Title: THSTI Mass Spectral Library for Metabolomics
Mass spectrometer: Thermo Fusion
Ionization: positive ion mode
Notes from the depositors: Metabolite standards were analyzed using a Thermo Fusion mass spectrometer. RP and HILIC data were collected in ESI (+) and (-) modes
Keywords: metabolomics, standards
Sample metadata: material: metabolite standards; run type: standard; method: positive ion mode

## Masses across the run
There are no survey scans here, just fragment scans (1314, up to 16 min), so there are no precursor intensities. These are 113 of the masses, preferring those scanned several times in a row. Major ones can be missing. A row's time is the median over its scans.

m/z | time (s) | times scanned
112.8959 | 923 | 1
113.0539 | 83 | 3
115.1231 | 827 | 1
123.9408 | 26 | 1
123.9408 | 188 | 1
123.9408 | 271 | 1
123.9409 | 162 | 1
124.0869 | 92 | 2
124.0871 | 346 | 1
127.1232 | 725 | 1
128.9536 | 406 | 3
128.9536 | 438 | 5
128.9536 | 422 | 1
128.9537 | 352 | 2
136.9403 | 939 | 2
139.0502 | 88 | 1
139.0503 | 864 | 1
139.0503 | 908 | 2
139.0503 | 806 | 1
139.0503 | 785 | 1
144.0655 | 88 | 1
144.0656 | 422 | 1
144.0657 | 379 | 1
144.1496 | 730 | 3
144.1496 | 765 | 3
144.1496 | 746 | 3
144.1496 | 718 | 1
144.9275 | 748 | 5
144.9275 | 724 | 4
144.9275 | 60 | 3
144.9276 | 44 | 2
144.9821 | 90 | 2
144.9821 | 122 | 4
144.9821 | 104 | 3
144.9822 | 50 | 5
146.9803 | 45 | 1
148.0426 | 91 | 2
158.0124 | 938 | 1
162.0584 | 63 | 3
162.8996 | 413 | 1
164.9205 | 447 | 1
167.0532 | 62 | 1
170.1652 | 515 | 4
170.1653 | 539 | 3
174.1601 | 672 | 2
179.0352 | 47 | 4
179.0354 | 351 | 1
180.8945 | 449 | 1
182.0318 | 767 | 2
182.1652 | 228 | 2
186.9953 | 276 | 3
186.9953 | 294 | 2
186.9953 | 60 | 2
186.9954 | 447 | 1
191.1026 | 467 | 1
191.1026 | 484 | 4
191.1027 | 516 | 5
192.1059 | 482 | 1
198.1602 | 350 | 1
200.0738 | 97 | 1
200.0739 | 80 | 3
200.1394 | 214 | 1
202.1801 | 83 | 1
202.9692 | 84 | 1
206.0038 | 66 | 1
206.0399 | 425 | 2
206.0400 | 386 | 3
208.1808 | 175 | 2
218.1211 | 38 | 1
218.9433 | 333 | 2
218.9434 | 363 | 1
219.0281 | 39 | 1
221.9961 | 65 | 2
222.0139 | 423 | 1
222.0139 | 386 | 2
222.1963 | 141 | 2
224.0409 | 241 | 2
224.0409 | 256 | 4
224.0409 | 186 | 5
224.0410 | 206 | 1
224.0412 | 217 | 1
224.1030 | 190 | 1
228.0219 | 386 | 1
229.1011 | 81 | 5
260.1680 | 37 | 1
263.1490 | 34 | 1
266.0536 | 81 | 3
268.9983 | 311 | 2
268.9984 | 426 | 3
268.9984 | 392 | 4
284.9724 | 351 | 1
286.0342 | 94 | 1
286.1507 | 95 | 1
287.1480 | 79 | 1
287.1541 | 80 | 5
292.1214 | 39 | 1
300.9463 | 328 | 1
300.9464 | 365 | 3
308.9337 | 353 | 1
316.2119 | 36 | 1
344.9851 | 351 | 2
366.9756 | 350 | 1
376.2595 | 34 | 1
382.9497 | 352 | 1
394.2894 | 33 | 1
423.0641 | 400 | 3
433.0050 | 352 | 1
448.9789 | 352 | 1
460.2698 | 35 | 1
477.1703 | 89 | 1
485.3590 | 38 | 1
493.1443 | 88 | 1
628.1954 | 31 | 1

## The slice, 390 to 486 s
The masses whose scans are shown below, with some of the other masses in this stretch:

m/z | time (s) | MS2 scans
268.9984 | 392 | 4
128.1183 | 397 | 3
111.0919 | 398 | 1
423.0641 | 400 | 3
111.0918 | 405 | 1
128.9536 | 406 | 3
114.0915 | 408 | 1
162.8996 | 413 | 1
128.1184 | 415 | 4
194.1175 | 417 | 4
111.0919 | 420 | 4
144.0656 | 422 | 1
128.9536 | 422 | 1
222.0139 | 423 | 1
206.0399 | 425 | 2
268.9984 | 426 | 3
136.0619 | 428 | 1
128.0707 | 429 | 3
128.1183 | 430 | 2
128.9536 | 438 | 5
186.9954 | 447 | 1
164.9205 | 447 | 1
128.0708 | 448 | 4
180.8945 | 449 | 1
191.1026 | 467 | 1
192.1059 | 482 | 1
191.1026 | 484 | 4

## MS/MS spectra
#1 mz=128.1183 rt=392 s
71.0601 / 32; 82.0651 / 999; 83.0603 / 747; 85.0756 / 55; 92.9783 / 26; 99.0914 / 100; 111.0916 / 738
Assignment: Likely formula C6H13N3 ([M+H]+, ion C6H14N3+). Estimated probability 0.91.
Peak formulas, by exact mass:
82.0651 C5H8N+ loss of CH6N2
83.0603 C4H7N2+ loss of C2H7N
85.0756 C4H9N2+ loss of C2H5N
99.0914 C5H11N2+ loss of CH3N
111.0916 C6H11N2+ loss of NH3

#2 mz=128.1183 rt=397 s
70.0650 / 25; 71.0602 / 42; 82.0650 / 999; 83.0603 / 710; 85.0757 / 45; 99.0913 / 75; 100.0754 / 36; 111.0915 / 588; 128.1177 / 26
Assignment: Likely formula C6H13N3 ([M+H]+, ion C6H14N3+). Estimated probability 0.91.
Peak formulas, by exact mass:
71.0602 C3H7N2+ loss of C3H7N
82.0650 C5H8N+ loss of CH6N2
83.0603 C4H7N2+ loss of C2H7N
85.0757 C4H9N2+ loss of C2H5N
99.0913 C5H11N2+ loss of CH3N
111.0915 C6H11N2+ loss of NH3
128.1177 C6H14N3+ precursor

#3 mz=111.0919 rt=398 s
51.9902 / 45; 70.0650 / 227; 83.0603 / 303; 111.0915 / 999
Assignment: Composition C6H11N2+; not identified further. Estimated probability 1.00.
Peak formulas, by exact mass:
70.0650 C4H8N+ loss of C2H3N
83.0603 C4H7N2+ loss of C2H4
111.0915 C6H11N2+ precursor

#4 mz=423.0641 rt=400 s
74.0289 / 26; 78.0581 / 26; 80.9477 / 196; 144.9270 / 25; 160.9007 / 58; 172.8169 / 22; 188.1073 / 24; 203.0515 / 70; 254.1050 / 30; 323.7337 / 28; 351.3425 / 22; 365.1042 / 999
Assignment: Likely metal adduct ion. Estimated probability 0.55.

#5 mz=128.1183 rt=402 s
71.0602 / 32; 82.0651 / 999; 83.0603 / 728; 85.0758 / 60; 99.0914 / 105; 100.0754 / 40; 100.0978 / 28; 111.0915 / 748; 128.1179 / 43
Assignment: Likely formula C6H13N3 ([M+H]+, ion C6H14N3+). Estimated probability 0.91.
Peak formulas, by exact mass:
82.0651 C5H8N+ loss of CH6N2
83.0603 C4H7N2+ loss of C2H7N
85.0758 C4H9N2+ loss of C2H5N
99.0914 C5H11N2+ loss of CH3N
111.0915 C6H11N2+ loss of NH3
128.1179 C6H14N3+ precursor

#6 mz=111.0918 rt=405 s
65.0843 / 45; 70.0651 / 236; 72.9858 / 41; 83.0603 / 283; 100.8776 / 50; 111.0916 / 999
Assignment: Composition C6H11N2+; not identified further. Estimated probability 1.00.
Peak formulas, by exact mass:
70.0651 C4H8N+ loss of C2H3N
83.0603 C4H7N2+ loss of C2H4
111.0916 C6H11N2+ precursor

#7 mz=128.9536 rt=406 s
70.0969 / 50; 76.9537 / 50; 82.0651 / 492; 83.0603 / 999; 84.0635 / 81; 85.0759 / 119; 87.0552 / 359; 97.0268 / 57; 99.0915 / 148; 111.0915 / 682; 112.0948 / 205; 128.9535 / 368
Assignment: No confident match or formula.

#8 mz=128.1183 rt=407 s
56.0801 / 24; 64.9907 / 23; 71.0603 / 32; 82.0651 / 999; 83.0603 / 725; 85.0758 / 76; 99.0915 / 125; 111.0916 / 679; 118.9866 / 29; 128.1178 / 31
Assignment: Likely formula C6H13N3 ([M+H]+, ion C6H14N3+). Estimated probability 0.91.
Peak formulas, by exact mass:
82.0651 C5H8N+ loss of CH6N2
83.0603 C4H7N2+ loss of C2H7N
85.0758 C4H9N2+ loss of C2H5N
99.0915 C5H11N2+ loss of CH3N
111.0916 C6H11N2+ loss of NH3
128.1178 C6H14N3+ precursor

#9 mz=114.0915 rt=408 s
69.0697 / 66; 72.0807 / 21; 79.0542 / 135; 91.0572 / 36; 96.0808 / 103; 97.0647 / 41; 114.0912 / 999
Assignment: Composition C6H12NO+; not identified further. Estimated probability 1.00.
Peak formulas, by exact mass:
69.0697 C5H9+ loss of CH3NO
72.0807 C4H10N+ loss of C2H2O
79.0542 C6H7+ loss of H2O + NH3
96.0808 C6H10N+ loss of H2O
97.0647 C6H9O+ loss of NH3
114.0912 C6H12NO+ precursor

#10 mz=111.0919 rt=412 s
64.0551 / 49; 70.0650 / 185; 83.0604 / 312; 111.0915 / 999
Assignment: Composition C6H11N2+; not identified further. Estimated probability 1.00.
Peak formulas, by exact mass:
70.0650 C4H8N+ loss of C2H3N
83.0604 C4H7N2+ loss of C2H4
111.0915 C6H11N2+ precursor

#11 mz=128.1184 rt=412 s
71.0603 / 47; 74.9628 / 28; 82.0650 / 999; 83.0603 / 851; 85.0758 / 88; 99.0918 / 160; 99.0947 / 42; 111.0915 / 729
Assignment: Likely formula C6H13N3 ([M+H]+, ion C6H14N3+). Estimated probability 0.91.
Peak formulas, by exact mass:
71.0603 C3H7N2+ loss of C3H7N
82.0650 C5H8N+ loss of CH6N2
83.0603 C4H7N2+ loss of C2H7N
85.0758 C4H9N2+ loss of C2H5N
99.0918 C5H11N2+ loss of CH3N
111.0915 C6H11N2+ loss of NH3

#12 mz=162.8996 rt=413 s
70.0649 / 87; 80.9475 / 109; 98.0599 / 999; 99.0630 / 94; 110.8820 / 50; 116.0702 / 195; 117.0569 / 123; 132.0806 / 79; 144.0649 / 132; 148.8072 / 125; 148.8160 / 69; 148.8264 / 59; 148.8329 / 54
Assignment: Unassigned.

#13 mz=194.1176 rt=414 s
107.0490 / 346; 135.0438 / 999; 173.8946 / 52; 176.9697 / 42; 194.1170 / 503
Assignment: Composition C11H16NO2+; not identified further. Estimated probability 0.99.
Peak formulas, by exact mass:
107.0490 C7H7O+ loss of C4H9NO
135.0438 C8H7O2+ loss of C3H9N
194.1170 C11H16NO2+ precursor

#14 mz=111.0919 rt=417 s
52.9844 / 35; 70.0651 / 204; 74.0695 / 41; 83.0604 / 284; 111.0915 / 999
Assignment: Composition C6H11N2+; not identified further. Estimated probability 1.00.
Peak formulas, by exact mass:
70.0651 C4H8N+ loss of C2H3N
83.0604 C4H7N2+ loss of C2H4
111.0915 C6H11N2+ precursor

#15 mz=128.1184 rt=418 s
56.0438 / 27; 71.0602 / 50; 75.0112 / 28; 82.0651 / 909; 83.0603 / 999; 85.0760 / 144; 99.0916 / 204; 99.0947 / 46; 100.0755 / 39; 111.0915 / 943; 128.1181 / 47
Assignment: Likely formula C6H13N3 ([M+H]+, ion C6H14N3+). Estimated probability 0.91.
Peak formulas, by exact mass:
71.0602 C3H7N2+ loss of C3H7N
82.0651 C5H8N+ loss of CH6N2
83.0603 C4H7N2+ loss of C2H7N
85.0760 C4H9N2+ loss of C2H5N
99.0916 C5H11N2+ loss of CH3N
111.0915 C6H11N2+ loss of NH3
128.1181 C6H14N3+ precursor

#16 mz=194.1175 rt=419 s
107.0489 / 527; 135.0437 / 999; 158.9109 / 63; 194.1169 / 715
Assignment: Composition C11H16NO2+; not identified further. Estimated probability 0.99.
Peak formulas, by exact mass:
107.0489 C7H7O+ loss of C4H9NO
135.0437 C8H7O2+ loss of C3H9N
194.1169 C11H16NO2+ precursor

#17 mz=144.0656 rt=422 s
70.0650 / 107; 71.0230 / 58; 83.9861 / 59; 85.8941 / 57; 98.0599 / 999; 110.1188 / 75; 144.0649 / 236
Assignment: Composition C6H10NO3+; not identified further. Estimated probability 1.00.
Chance of each structure for C6H11NO4 [M+H-H2O]+:
Aminoadipate, NC(CCCC(=O)O)C(=O)O 0.29
hydroxyallysine, NC(CCC(O)C=O)C(=O)O 0.04
other 0.67
Peak formulas, by exact mass:
70.0650 C4H8N+ loss of C2H2O3
98.0599 C5H8NO+ loss of CH2O2
144.0649 C6H10NO3+ precursor

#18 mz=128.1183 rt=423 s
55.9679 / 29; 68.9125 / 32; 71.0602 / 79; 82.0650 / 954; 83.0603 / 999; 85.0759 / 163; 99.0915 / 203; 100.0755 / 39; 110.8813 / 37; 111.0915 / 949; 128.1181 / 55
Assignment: Likely formula C6H13N3 ([M+H]+, ion C6H14N3+). Estimated probability 0.91.
Peak formulas, by exact mass:
71.0602 C3H7N2+ loss of C3H7N
82.0650 C5H8N+ loss of CH6N2
83.0603 C4H7N2+ loss of C2H7N
85.0759 C4H9N2+ loss of C2H5N
99.0915 C5H11N2+ loss of CH3N
111.0915 C6H11N2+ loss of NH3
128.1181 C6H14N3+ precursor

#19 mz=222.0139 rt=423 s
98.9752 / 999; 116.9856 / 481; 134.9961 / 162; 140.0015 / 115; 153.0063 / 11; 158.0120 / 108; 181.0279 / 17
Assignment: Likely calcium adduct ion: CaC8H10N2OS+. Estimated probability 0.56.

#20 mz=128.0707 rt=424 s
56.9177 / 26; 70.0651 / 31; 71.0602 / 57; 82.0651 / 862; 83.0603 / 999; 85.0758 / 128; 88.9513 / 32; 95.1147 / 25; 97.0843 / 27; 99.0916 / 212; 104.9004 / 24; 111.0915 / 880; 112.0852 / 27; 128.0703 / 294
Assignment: Composition C6H10NO2+; not identified further. Much of the strong signal is not assigned to this ion.

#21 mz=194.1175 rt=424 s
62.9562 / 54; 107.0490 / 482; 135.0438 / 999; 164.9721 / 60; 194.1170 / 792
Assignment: Composition C11H16NO2+; not identified further. Estimated probability 0.99.
Peak formulas, by exact mass:
107.0490 C7H7O+ loss of C4H9NO
135.0438 C8H7O2+ loss of C3H9N
194.1170 C11H16NO2+ precursor

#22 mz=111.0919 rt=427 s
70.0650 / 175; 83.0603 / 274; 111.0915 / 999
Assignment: Composition C6H11N2+; not identified further. Estimated probability 1.00.
Peak formulas, by exact mass:
70.0650 C4H8N+ loss of C2H3N
83.0603 C4H7N2+ loss of C2H4
111.0915 C6H11N2+ precursor

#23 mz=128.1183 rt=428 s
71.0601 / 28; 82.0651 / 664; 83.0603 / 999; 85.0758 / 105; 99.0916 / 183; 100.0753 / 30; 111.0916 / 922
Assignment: Likely formula C6H13N3 ([M+H]+, ion C6H14N3+). Estimated probability 0.91.
Peak formulas, by exact mass:
82.0651 C5H8N+ loss of CH6N2
83.0603 C4H7N2+ loss of C2H7N
85.0758 C4H9N2+ loss of C2H5N
99.0916 C5H11N2+ loss of CH3N
111.0916 C6H11N2+ loss of NH3

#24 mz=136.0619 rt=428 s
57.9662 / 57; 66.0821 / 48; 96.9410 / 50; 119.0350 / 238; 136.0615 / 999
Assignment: Composition C5H6N5+; not identified further. Estimated probability 1.00.
Peak formulas, by exact mass:
119.0350 C5H3N4+ loss of NH3
136.0615 C5H6N5+ precursor

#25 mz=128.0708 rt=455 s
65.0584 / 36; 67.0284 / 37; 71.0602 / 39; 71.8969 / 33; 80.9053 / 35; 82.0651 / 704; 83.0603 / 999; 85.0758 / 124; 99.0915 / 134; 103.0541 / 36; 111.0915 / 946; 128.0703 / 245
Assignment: Composition C6H10NO2+; not identified further. Much of the strong signal is not assigned to this ion.

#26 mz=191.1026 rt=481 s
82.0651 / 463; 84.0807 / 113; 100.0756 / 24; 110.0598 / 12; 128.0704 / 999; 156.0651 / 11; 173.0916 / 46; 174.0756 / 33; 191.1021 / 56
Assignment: Level 2: 2,6-diaminopimelic acid | C7H14N2O4 | [M+H]+ | NC(CCCC(N)C(=O)O)C(=O)O Stereochemistry is not determined.
Peak formulas, by exact mass:
82.0651 C5H8N+ loss of C2H7NO4
84.0807 C5H10N+ loss of C2H5NO4
100.0756 C5H10NO+ loss of C2H5NO3
110.0598 C6H8NO+
128.0704 C6H10NO2+ loss of CH5NO2
156.0651 C7H10NO3+ loss of H2O + NH3
173.0916 C7H13N2O3+ loss of H2O
174.0756 C7H12NO4+ loss of NH3
191.1021 C7H15N2O4+ precursor

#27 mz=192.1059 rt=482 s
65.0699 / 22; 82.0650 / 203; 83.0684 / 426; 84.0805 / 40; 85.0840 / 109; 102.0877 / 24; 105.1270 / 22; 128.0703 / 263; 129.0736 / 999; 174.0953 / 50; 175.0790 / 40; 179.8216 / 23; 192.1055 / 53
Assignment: Composition C7H15N2O4+; not identified further. The selected precursor is its M+1 isotope peak.

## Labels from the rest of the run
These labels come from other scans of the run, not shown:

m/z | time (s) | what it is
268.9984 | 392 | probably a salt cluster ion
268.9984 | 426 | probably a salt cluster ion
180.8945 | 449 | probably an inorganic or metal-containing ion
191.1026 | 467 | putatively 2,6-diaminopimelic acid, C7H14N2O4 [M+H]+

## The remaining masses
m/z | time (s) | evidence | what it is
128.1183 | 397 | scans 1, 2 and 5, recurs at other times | probably C6H13N3 [M+H]+ (perhaps background, or a peak's tail)
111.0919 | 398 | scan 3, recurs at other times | C6H11N2+ (perhaps background, or a peak's tail)
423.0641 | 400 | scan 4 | probably a metal adduct ion
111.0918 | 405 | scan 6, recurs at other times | C6H11N2+ (perhaps background, or a peak's tail)
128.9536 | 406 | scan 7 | unlabelled
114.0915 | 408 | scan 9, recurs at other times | C6H12NO+ (perhaps background, or a peak's tail)
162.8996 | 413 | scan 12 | unlabelled
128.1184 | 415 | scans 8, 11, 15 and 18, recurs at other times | probably C6H13N3 [M+H]+ (perhaps background, or a peak's tail)
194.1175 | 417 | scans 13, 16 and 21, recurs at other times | C11H16NO2+ (perhaps background, or a peak's tail)
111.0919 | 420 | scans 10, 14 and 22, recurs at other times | C6H11N2+ (perhaps background, or a peak's tail)
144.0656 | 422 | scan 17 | C6H10NO3+
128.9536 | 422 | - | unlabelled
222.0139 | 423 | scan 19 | probably a calcium adduct ion
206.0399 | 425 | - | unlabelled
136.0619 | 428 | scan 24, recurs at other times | C5H6N5+ (perhaps background, or a peak's tail)
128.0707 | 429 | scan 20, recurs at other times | probably C6H10NO2+ (the spectrum may be mixed) (perhaps background, or a peak's tail)
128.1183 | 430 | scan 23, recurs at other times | probably C6H13N3 [M+H]+ (perhaps background, or a peak's tail)
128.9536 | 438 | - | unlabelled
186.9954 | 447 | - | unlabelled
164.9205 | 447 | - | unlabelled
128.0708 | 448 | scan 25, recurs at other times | probably C6H10NO2+ (the spectrum may be mixed) (perhaps background, or a peak's tail)
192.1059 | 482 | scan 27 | perhaps an isotope peak of C7H15N2O4+
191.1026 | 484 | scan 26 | putatively 2,6-diaminopimelic acid, C7H14N2O4 [M+H]+